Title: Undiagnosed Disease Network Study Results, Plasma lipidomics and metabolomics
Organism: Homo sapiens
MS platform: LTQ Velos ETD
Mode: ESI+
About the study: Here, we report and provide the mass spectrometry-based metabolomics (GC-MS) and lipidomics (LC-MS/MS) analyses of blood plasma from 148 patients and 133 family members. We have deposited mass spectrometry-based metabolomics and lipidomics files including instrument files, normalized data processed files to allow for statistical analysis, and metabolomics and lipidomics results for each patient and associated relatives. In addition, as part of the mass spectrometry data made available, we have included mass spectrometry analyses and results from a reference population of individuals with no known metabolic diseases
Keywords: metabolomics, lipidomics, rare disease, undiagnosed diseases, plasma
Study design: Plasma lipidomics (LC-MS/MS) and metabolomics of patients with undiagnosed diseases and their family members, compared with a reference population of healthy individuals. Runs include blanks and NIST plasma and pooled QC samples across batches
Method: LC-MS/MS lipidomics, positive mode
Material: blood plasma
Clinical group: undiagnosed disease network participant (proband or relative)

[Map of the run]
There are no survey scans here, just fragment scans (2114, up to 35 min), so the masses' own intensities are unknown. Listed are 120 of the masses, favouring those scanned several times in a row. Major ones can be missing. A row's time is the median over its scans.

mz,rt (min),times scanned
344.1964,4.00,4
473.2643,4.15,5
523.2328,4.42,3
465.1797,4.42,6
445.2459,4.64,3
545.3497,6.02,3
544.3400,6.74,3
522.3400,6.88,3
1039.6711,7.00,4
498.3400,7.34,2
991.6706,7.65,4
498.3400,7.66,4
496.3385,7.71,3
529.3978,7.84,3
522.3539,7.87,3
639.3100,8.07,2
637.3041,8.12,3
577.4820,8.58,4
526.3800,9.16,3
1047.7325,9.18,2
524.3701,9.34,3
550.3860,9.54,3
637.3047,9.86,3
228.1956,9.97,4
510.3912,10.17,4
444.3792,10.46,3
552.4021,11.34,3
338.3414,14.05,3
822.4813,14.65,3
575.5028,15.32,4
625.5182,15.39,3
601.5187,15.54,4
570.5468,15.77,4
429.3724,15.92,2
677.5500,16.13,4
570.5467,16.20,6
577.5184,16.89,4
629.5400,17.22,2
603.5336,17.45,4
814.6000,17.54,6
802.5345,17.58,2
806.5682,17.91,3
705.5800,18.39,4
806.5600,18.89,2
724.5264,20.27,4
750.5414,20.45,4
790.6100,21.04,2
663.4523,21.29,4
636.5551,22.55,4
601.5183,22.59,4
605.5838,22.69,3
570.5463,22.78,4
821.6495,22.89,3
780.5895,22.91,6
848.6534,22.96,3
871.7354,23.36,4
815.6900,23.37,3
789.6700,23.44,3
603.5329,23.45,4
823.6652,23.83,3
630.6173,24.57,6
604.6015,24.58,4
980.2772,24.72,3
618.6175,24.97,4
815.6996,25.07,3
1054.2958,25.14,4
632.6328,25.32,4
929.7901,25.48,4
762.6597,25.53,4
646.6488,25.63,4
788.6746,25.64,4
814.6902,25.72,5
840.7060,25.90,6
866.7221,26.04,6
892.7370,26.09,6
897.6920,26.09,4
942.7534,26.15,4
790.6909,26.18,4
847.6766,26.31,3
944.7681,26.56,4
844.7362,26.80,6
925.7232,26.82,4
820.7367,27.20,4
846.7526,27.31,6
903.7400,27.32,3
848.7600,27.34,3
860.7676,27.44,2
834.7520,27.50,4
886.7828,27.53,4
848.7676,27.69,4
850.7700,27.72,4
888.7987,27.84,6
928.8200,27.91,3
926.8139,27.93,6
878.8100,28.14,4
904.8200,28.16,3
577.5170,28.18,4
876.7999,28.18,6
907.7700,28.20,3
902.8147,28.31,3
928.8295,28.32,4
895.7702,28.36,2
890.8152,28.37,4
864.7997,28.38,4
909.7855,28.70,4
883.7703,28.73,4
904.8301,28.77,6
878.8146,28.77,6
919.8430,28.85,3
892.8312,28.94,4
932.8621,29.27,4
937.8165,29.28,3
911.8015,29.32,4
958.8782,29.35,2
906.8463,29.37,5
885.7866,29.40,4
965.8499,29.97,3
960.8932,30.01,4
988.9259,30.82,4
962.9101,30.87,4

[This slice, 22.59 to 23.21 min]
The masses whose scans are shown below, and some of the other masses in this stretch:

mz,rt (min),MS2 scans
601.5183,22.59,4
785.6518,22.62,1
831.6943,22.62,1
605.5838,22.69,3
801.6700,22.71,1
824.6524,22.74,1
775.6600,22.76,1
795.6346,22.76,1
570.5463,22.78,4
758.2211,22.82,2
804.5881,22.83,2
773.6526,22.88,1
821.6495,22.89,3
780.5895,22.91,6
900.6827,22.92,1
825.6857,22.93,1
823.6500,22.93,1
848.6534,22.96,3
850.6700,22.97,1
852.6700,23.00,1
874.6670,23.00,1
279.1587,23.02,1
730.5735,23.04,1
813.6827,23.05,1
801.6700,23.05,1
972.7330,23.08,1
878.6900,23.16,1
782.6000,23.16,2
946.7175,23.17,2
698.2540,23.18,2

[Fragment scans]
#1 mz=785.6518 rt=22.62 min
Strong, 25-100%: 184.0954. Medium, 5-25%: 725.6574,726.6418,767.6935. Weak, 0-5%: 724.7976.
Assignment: Composition C45H90N2O6P+; not identified further. This scan alone may not settle the call.

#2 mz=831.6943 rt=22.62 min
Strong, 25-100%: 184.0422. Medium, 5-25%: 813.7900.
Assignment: Tentative composition C47H96N2O7P+. This scan alone may not settle the call.

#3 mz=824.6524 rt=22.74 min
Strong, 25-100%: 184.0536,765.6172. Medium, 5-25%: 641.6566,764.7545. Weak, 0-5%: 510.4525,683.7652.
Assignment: Tentative composition C48H91NO7P+. This scan alone may not settle the call.

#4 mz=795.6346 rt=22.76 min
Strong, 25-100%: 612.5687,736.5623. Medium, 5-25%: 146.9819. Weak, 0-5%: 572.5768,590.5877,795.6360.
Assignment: C44H89N2NaO6P+; most likely C44H89N2O6P as [M+Na]+. No structure assigned. Confidence 0.76. Likely class: Sphingolipids.
Peaks:
795.6360 = C44H89N2NaO6P+ precursor
736.5623 = C41H80NNaO6P+ (loss of C3H9N)
146.9819 = C2H5NaO4P+

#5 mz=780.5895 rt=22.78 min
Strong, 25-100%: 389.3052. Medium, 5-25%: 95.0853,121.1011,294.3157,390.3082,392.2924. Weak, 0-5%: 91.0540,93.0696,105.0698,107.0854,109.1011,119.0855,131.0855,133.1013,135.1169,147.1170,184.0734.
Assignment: Composition C45H83NO7P+; not identified further. Confidence 1.00. Likely class: Glycerophospholipids.
Peaks:
392.2924 = C20H43NO4P+
389.3052 = C25H41O3+
294.3157 = C20H40N+
135.1169 = C10H15+
121.1011 = C9H13+
119.0855 = C9H11+
107.0854 = C8H11+
95.0853 = C7H11+
93.0696 = C7H9+

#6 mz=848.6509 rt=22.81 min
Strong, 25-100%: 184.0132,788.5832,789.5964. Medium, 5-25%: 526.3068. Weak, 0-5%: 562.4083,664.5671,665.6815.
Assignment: Tentative composition C50H91NO7P+. This scan alone may not settle the call.

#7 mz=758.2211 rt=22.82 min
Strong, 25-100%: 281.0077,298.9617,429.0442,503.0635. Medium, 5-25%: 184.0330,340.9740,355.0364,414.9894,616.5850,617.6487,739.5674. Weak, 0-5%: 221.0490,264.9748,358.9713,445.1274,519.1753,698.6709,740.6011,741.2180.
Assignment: Likely siloxane background ion. This scan alone may not settle the call. Confidence 0.93.

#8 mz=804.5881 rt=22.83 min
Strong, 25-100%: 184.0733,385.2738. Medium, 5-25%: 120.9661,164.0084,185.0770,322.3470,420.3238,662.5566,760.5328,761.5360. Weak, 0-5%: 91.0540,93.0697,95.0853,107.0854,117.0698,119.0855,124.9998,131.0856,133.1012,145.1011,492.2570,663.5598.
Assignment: Composition C47H83NO7P+; not identified further. Confidence 1.00. Likely class: Glycerophospholipids.
Peaks:
420.3238 = C22H47NO4P+
385.2738 = C25H37O3+
322.3470 = C22H44N+
184.0733 = C5H15NO4P+
131.0856 = C10H11+
119.0855 = C9H11+

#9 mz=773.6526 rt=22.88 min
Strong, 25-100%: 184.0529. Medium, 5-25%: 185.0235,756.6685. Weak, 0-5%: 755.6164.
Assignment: A weak lead: SM 39:1;O2, C44H89N2O6P, [M+H]+. Confidence 0.53.

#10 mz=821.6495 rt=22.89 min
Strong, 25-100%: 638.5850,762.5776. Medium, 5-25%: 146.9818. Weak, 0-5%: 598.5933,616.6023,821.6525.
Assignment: C46H91N2NaO6P+; most likely C46H91N2O6P as [M+Na]+. No structure assigned. Confidence 0.99.
Peaks:
821.6525 = C46H91N2NaO6P+ precursor
762.5776 = C43H82NNaO6P+ (loss of C3H9N)
146.9818 = C2H5NaO4P+

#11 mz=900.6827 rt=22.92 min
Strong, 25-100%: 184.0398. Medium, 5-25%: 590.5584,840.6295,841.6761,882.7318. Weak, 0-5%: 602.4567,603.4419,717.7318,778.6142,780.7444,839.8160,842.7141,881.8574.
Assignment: A weak lead: PC O-46:8, C54H94NO7P, [M+H]+. This scan alone may not settle the call. Confidence 0.68.
Peaks:
840.6295 = C51H87NO6P+ (loss of C3H8O)
184.0398 = C11H6NO2+

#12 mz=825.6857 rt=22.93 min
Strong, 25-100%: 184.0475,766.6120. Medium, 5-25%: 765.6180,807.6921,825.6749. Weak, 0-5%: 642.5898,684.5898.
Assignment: Tentative composition C48H94N2O6P+. This scan alone may not settle the call.

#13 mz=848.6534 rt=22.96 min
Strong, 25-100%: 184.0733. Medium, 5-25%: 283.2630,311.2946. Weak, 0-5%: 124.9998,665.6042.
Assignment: Level 3: PC O-42:6 | C50H90NO7P | [M+H]+.
Peaks:
311.2946 = C20H39O2+
283.2630 = C18H35O2+
184.0733 = C5H15NO4P+

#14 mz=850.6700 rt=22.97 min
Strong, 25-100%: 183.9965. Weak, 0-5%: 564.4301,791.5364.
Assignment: Tentative composition C50H93NO7P+. This scan alone may not settle the call.

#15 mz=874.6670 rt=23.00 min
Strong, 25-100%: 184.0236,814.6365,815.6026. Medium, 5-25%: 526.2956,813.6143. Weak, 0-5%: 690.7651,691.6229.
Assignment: Tentative composition C52H93NO7P+. This scan alone may not settle the call.

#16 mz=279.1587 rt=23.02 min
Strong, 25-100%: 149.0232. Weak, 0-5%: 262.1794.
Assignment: C16H23O4+; most likely C16H22O4 as [M+H]+. No structure assigned. Confidence 0.93. Likely class: Benzene and substituted derivatives.
Possible structures for C16H22O4 [M+H]+ (probability):
29% Diisobutyl phthalate, CC(C)COC(=O)c1ccccc1C(=O)OCC(C)C
8% Dibutyl phthalate, CCCCOC(=O)c1ccccc1C(=O)OCCCC
7% Octyl hydrogen phthalate, CCCCCCCCOC(=O)c1ccccc1C(=O)O
56% none of these
Peaks:
149.0232 = C8H5O3+

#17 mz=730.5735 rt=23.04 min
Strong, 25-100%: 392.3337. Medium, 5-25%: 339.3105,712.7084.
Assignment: Composition C41H81NO7P+; not identified further. This scan alone may not settle the call.

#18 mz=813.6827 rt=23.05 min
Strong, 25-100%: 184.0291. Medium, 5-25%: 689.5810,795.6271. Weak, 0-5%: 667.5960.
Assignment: A weak lead: SM 42:2;O2, C47H93N2O6P, [M+H]+. This scan alone may not settle the call. Confidence 0.70.
Peaks:
689.5810 = C40H82O6P+
184.0291 = C8H9O3P+•

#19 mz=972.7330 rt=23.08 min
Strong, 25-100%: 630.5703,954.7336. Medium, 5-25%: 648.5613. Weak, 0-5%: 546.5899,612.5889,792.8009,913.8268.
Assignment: Tentative composition C54H102NO13+.

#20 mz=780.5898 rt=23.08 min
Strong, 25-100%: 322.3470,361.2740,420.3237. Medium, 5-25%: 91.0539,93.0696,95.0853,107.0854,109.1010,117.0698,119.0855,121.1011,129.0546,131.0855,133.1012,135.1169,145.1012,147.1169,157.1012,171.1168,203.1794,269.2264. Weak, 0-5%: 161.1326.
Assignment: Composition C45H83NO7P+; not identified further. Confidence 1.00. Likely class: Glycerophospholipids.
Peaks:
420.3237 = C22H47NO4P+
361.2740 = C23H37O3+
322.3470 = C22H44N+
269.2264 = C20H29+
203.1794 = C15H23+
171.1168 = C13H15+
161.1326 = C12H17+
157.1012 = C12H13+
147.1169 = C11H15+
145.1012 = C11H13+
135.1169 = C10H15+
133.1012 = C10H13+
131.0855 = C10H11+
129.0546 = C6H9O3+
121.1011 = C9H13+
119.0855 = C9H11+
117.0698 = C9H9+
109.1010 = C8H13+
107.0854 = C8H11+
95.0853 = C7H11+
93.0696 = C7H9+
91.0539 = C7H7+

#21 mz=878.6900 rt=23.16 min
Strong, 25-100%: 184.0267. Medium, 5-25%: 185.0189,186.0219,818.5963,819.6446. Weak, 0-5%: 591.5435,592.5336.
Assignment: Tentative composition C52H95NO7P+. The selected precursor is its M+2 isotope peak.

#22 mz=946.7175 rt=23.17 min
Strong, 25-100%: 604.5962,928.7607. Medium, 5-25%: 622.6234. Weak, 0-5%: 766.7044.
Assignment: Tentative composition C52H100NO13+. Much of the strong signal is not assigned to this ion.

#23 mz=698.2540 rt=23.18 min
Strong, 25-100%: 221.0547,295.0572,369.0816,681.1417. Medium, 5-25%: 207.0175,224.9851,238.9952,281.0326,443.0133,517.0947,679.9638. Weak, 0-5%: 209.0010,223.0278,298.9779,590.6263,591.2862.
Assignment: Likely siloxane background ion. This scan alone may not settle the call. Confidence 0.93.

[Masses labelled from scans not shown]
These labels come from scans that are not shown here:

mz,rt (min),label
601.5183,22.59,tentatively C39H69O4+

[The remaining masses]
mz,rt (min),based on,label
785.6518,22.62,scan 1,probably C45H90N2O6P+
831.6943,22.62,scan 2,tentatively C47H96N2O7P+
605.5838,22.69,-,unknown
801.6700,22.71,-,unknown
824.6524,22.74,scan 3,tentatively C48H91NO7P+
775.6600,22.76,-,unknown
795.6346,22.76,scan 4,probably C44H89N2O6P [M+Na]+
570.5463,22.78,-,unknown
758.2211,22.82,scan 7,probably a siloxane background ion
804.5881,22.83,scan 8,C47H83NO7P+
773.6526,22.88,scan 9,"tentatively SM 39:1;O2, C44H89N2O6P [M+H]+"
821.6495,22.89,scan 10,probably C46H91N2O6P [M+Na]+
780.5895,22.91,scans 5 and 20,C45H83NO7P+
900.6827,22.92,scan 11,"tentatively PC O-46:8, C54H94NO7P [M+H]+"
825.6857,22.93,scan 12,tentatively C48H94N2O6P+
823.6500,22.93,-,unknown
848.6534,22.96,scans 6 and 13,"PC O-42:6, C50H90NO7P [M+H]+"
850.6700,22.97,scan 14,tentatively C50H93NO7P+
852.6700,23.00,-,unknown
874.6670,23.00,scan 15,tentatively C52H93NO7P+
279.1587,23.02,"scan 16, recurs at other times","probably C16H22O4 [M+H]+ (perhaps background, or a peak's tail)"
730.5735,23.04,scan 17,probably C41H81NO7P+
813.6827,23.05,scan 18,"tentatively SM 42:2;O2, C47H93N2O6P [M+H]+"
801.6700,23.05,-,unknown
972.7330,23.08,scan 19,tentatively C54H102NO13+
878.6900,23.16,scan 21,perhaps an isotope peak of C52H95NO7P+
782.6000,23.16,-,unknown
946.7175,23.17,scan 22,tentatively C52H100NO13+ (the spectrum may be mixed)
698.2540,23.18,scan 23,probably a siloxane background ion